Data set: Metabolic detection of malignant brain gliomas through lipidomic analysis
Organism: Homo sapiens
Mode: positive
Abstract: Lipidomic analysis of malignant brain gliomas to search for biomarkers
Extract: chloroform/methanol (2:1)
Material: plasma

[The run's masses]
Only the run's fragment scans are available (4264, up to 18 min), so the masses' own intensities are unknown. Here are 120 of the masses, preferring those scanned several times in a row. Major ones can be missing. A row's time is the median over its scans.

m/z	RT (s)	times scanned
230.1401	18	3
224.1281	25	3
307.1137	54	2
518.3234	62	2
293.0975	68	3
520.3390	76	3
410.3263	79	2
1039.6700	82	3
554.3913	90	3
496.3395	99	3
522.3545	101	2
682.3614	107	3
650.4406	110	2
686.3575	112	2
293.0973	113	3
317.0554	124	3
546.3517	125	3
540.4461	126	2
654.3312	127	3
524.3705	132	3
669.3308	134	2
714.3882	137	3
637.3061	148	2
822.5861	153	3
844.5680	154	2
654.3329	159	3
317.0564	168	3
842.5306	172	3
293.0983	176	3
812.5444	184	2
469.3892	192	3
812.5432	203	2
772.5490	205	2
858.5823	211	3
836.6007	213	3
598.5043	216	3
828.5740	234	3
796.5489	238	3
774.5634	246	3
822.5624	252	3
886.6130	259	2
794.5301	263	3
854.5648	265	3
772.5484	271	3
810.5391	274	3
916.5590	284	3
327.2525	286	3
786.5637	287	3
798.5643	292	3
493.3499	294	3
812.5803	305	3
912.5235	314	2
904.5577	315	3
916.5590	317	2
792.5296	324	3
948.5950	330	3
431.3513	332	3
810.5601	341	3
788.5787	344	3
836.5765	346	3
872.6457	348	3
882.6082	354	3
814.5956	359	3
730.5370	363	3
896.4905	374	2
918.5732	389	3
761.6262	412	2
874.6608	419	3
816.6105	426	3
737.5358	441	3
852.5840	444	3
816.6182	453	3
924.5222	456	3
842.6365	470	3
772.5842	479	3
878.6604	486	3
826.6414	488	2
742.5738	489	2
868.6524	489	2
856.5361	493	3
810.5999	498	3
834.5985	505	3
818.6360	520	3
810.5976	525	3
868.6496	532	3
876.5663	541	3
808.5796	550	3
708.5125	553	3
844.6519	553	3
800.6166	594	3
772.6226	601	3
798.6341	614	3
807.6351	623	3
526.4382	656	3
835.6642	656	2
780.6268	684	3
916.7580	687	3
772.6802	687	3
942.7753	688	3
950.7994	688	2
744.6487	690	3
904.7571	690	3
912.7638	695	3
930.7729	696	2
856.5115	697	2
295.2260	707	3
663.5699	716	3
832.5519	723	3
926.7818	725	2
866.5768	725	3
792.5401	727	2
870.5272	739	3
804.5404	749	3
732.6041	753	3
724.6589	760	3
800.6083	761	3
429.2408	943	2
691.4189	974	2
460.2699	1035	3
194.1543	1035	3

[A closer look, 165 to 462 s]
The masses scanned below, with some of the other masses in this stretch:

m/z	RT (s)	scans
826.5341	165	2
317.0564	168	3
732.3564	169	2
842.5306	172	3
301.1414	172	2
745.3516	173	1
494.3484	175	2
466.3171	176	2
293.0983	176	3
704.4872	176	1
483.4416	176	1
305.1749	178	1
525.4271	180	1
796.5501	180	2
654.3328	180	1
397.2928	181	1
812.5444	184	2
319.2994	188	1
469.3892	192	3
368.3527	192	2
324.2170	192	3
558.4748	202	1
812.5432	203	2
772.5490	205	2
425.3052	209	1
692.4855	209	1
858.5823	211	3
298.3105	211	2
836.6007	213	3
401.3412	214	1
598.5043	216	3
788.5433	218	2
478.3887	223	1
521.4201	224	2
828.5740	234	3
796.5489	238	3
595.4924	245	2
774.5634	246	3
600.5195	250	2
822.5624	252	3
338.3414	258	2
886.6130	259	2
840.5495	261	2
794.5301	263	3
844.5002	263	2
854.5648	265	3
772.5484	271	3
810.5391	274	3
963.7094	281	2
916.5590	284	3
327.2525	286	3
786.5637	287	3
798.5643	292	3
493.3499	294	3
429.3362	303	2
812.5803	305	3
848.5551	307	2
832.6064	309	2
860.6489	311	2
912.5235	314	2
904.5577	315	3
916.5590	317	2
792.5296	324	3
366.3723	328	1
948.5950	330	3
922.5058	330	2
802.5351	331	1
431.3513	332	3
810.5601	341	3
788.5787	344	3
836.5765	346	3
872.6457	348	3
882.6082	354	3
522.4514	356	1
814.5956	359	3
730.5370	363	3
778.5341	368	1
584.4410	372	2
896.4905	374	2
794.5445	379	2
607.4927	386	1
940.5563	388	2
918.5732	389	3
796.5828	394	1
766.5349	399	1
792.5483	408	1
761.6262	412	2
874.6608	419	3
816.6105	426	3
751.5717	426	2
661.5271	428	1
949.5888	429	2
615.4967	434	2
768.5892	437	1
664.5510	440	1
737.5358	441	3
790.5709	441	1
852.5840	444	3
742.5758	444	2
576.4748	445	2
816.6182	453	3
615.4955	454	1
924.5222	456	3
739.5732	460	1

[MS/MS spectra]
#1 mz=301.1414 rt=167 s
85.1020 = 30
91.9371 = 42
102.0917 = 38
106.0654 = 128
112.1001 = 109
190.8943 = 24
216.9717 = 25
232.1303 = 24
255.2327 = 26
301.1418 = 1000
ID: Low-mass fragments fit 106.0654 C7H8N+, 85.1020 C6H13+.

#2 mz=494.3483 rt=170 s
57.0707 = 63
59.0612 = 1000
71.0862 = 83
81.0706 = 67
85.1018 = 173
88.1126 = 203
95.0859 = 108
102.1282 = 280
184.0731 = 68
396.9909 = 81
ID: Low-mass fragments fit 102.1282 C6H16N+, 95.0859 C7H11+, 88.1126 C5H14N+, 85.1018 C6H13+, 59.0612 C2H7N2+.

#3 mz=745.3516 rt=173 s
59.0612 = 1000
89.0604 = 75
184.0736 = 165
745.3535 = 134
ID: Low-mass fragments fit 89.0604 C4H9O2+, 59.0612 C2H7N2+.

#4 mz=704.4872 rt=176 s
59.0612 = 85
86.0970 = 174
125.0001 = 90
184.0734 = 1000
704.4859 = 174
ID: Low-mass fragments fit 86.0970 C5H12N+, 59.0612 C2H7N2+.

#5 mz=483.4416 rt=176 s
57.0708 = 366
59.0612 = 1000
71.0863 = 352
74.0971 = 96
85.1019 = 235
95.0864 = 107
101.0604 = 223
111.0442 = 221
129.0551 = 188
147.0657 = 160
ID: C30H59O4+; most likely C30H58O4 as [M+H]+. No structure assigned. Likely class: Fatty Acyls. This scan alone may not settle the call.
Candidates for C30H58O4 [M+H]+, with the chance of each:
- bis(10-methylundecyl) hexanedioate, CC(C)CCCCCCCCCOC(=O)CCCCC(=O)OCCCCCCCCCC(C)C: 19%
- didodecyl hexanedioate, CCCCCCCCCCCCOC(=O)CCCCC(=O)OCCCCCCCCCCCC: 7%
- bis(2-ethyldecyl) hexanedioate, CCCCCCCCC(CC)COC(=O)CCCCC(=O)OCC(CC)CCCCCCCC: 4%
- bis(2-butyloctyl) hexanedioate, CCCCCCC(CCCC)COC(=O)CCCCC(=O)OCC(CCCC)CCCCCC: 4%
- something else: 66%

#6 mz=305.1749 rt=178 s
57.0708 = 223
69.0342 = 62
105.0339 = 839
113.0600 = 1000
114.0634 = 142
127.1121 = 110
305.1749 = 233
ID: The ion is C18H25O4+. Possibly formed in the source.

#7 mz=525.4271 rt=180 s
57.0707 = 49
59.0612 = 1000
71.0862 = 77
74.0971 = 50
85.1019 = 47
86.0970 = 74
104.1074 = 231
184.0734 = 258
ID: Low-mass fragments fit 104.1074 C5H14NO+, 86.0970 C5H12N+, 74.0971 C4H12N+, 71.0862 C5H11+, 59.0612 C2H7N2+. Commonly read as 104.1074 (choline), though other structures fit. Tentative formulas, best first: C30H57N2O5+, score 0.21.

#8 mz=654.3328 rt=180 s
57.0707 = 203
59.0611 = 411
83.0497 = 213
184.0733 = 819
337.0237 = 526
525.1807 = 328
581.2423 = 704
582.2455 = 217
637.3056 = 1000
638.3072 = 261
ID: Tentative composition C33H54NO8P2+.

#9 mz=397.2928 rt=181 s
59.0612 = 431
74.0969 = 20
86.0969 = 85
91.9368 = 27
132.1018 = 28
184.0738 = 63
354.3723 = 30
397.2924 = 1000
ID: Low-mass fragments fit 86.0969 C5H12N+, 59.0612 C2H7N2+.

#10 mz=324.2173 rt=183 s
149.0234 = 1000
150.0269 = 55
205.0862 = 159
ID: Tentatively 2-O-(3-methylbutyl) 1-O-pentyl benzene-1,2-dicarboxylate, CCCCCOC(=O)c1ccccc1C(=O)OCCC(C)C or a related isomer (C18H26O4, [M+NH4]+). Likely class: Benzene and substituted derivatives.

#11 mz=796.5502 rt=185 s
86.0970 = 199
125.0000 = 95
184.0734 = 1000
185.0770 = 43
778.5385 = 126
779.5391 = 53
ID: C44H79NO9P+; most likely C44H78NO9P as [M+H]+. No structure assigned. Likely class: Glycerophospholipids.

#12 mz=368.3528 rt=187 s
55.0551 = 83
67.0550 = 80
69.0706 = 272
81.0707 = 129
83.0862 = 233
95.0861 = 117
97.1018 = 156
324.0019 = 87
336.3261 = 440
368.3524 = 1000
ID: The ion is C23H46NO2+.

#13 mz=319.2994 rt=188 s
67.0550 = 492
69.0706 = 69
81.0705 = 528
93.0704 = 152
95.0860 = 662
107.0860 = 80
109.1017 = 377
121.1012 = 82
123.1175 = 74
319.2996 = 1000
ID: The ion is C22H39O+. Likely class: Fatty Acyls.

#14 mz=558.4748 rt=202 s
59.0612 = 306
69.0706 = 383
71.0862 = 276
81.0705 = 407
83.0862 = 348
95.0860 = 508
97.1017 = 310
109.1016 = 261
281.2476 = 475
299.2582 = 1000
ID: C32H64NO6+; most likely C32H60O6 as [M+NH4]+. No structure assigned. Likely class: Fatty Acyls.

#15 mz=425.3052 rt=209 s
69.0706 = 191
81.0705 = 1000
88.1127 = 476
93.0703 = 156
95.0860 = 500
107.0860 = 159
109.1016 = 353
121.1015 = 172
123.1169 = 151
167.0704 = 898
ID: C28H41O3+; most likely C28H40O3 as [M+H]+. No structure assigned. Likely class: Prenol lipids.
Candidates for C28H40O3 [M+H]+, with the chance of each:
- COC1=CC(=O)C(C)=C(CC=C(C)CCC=C(C)CCC=C(C)CCC=C(C)C)C1=O: 45%
- COC1=CC(=O)C(CC=C(C)CCC=C(C)CCC=C(C)CCC=C(C)C)=C(C)C1=O (in silico): 3%
- something else: 52%

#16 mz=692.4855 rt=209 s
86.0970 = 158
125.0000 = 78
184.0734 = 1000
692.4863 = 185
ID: The ion is C36H71NO9P+. Likely class: Glycerophospholipids.

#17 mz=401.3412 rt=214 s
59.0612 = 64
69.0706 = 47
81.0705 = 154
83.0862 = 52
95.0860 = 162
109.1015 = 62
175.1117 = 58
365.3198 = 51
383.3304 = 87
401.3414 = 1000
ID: The ion is C27H45O2+. Likely class: Steroids and steroid derivatives.

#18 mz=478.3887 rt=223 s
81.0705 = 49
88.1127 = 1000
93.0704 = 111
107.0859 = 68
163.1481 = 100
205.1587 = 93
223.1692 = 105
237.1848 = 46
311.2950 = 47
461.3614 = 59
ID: Formula only (level 4): ion C29H52NO4+; adduct uncertain.

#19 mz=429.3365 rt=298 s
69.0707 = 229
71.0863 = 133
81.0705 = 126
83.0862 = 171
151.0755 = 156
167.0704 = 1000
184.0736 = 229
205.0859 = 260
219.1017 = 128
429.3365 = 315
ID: Tentative composition C28H45O3+.

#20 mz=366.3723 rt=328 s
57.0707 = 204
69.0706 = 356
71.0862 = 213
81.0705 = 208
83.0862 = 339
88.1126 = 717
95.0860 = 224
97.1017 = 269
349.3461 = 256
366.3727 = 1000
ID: The ion is C24H48NO+.

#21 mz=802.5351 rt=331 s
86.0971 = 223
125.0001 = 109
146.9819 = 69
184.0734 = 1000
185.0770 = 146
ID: The ion is C44H78NNaO8P+. Likely class: Glycerophospholipids. This ion alone may not settle the call.

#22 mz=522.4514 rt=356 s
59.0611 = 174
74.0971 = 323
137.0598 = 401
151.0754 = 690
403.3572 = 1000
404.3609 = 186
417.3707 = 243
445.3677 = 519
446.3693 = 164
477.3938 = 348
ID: The ion is C32H60NO4+.

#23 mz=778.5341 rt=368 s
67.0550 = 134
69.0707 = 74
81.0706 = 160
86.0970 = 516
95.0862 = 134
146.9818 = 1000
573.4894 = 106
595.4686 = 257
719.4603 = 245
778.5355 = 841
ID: C42H78NNaO8P+; most likely C42H78NO8P as [M+Na]+. No structure assigned. Likely class: Glycerophospholipids.

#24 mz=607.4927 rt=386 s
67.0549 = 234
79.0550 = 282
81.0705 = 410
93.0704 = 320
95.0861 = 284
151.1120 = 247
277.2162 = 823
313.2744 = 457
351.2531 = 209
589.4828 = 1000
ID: Tentative composition C37H67O6+.

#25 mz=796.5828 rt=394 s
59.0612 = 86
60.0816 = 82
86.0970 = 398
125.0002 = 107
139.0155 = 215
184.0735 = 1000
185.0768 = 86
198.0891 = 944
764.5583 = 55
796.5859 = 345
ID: C45H83NO8P+; most likely C45H82NO8P as [M+H]+. No structure assigned. Likely class: Glycerophospholipids.
Candidates for C45H83NO8P [M]+, with the chance of each:
- CCCCCC=CCC=CCC=CCC=CCCCC(=O)OC(COC(=O)CCCCCCCCCCCCCCC)COP(=O)(OC)OCC[N+](C)(C)C (in silico): 6%
- CCCCCC=CCC=CCCCCCCCC(=O)OCC(COP(=O)(OC)OCC[N+](C)(C)C)OC(=O)CCCCCCCC=CCC=CCCCCC (in silico): 6%
- something else: 88%

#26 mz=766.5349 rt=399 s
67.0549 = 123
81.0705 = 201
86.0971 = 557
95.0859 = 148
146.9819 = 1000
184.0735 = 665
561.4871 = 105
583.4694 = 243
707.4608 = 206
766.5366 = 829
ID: C41H78NNaO8P+; most likely C41H78NO8P as [M+Na]+. No structure assigned. Likely class: Glycerophospholipids.

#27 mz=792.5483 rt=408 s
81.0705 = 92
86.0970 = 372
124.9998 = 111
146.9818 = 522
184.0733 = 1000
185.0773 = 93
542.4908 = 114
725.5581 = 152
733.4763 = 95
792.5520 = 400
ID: Tentative composition C43H80NNaO8P+.

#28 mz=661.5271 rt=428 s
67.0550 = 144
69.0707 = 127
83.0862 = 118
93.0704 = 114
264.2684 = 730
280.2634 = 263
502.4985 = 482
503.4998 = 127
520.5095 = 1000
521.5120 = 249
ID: The ion is C36H74N2O6P+. Likely class: Organic phosphoric acids and derivatives.

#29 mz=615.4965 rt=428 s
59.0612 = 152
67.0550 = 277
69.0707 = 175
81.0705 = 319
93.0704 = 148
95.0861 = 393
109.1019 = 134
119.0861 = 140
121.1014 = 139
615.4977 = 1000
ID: C39H67O5+; most likely C39H66O5 as [M+H]+. No structure assigned. Likely class: Glycerolipids.

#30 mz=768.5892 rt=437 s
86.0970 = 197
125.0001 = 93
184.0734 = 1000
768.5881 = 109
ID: Level 3: PC O-36:4 | C44H82NO7P | [M+H]+.

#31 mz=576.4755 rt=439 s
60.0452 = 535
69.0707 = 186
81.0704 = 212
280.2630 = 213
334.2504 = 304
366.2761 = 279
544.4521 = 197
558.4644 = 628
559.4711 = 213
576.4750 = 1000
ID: Ion C32H67NO5P+; neutral C32H66NO5P, RDBE 1; structure open.

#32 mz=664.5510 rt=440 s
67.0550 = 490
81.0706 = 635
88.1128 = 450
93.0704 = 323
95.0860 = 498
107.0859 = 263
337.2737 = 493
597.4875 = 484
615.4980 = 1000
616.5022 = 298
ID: The ion is C40H74NO6+.

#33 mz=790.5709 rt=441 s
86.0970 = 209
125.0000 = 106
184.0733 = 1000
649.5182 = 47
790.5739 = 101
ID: Appears at about the same time as scan 30, and the two masses fit one molecule, C44H82NO7P, as [M+H]+ there and [M+Na]+ here. So this ion is probably C44H82NNaO7P+.

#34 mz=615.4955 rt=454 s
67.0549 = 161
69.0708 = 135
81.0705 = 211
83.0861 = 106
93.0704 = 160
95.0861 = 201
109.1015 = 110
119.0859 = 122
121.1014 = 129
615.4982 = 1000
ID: C39H67O5+; most likely C39H66O5 as [M+H]+. No structure assigned. Likely class: Glycerolipids.

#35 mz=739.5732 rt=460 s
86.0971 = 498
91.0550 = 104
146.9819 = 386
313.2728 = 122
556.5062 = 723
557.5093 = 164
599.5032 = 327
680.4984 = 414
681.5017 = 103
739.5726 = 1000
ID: Lipid SM 35:1;O2 (C40H81N2O6P, [M+Na]+); chains and positions are not fixed.

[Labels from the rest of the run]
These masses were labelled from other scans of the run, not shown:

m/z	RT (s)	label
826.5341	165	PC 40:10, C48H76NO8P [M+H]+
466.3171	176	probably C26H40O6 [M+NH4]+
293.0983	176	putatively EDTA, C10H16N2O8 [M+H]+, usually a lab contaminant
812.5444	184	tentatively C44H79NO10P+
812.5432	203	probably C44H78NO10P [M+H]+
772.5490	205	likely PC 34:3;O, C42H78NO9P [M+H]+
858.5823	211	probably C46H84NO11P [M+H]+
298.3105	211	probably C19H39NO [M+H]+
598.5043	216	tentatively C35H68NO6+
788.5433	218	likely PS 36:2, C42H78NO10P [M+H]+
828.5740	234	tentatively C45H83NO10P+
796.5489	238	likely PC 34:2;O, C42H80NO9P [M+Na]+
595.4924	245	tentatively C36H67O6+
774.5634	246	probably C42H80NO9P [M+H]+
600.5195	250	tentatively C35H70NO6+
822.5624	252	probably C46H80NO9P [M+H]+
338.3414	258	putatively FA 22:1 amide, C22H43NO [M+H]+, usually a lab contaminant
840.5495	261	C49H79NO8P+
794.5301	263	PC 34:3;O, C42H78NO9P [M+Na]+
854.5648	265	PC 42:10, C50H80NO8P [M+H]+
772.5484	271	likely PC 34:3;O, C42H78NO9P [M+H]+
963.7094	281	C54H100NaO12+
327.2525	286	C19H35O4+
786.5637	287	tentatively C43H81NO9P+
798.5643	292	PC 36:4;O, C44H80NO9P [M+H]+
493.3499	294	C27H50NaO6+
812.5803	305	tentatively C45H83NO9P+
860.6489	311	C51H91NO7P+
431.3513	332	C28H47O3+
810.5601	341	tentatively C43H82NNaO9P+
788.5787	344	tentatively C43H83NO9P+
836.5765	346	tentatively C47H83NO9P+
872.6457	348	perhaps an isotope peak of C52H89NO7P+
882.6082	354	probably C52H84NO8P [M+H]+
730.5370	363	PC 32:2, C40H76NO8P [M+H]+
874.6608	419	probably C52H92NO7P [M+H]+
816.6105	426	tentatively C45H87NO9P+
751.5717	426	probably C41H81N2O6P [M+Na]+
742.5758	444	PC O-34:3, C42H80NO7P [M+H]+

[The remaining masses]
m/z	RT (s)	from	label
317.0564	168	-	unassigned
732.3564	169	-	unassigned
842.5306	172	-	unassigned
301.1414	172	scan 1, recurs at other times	unassigned (perhaps background, or a peak's tail)
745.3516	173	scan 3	unassigned
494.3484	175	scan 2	unassigned
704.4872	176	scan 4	unassigned
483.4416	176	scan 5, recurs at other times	probably C30H58O4 [M+H]+ (perhaps background, or a peak's tail)
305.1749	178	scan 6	C18H25O4+
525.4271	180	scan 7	unassigned
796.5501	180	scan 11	probably C44H78NO9P [M+H]+
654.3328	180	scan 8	tentatively C33H54NO8P2+
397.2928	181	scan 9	unassigned
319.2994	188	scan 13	C22H39O+
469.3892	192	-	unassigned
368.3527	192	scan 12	C23H46NO2+
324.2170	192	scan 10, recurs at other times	tentatively 2-O-(3-methylbutyl) 1-O-pentyl benzene-1,2-dicarboxylate or an isomer, C18H26O4 [M+NH4]+, usually a lab contaminant (perhaps background, or a peak's tail)
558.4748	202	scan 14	probably C32H60O6 [M+NH4]+
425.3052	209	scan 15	probably C28H40O3 [M+H]+
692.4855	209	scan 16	C36H71NO9P+
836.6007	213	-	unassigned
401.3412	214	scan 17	C27H45O2+
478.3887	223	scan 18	C29H52NO4+
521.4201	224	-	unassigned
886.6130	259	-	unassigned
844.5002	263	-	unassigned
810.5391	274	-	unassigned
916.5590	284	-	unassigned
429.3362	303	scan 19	tentatively C28H45O3+
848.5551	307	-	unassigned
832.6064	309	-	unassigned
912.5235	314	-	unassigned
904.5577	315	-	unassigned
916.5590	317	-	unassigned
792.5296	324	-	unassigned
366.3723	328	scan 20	C24H48NO+
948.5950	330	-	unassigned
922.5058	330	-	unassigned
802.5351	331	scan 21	probably C44H78NNaO8P+
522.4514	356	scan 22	C32H60NO4+
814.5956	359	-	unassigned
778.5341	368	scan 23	probably C42H78NO8P [M+Na]+
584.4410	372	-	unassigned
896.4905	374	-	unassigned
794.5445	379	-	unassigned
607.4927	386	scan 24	tentatively C37H67O6+
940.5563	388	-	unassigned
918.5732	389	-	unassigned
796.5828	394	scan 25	probably C45H82NO8P [M+H]+
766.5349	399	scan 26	probably C41H78NO8P [M+Na]+
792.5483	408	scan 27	tentatively C43H80NNaO8P+
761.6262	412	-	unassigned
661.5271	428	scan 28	C36H74N2O6P+
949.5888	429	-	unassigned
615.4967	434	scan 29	probably C39H66O5 [M+H]+
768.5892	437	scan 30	PC O-36:4, C44H82NO7P [M+H]+
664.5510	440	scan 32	C40H74NO6+
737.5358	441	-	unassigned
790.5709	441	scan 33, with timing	probably [M+Na]+ of the molecule that gives 768.5892 (PC O-36:4)
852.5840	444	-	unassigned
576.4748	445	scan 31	C32H67NO5P+
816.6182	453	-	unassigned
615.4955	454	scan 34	probably C39H66O5 [M+H]+
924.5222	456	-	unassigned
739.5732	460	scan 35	SM 35:1;O2, C40H81N2O6P [M+Na]+

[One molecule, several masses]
- At 437 s, 2 masses probably come from one molecule, PC O-36:4 (C44H82NO7P): 768.5892 [M+H]+ and 790.5709 [M+Na]+.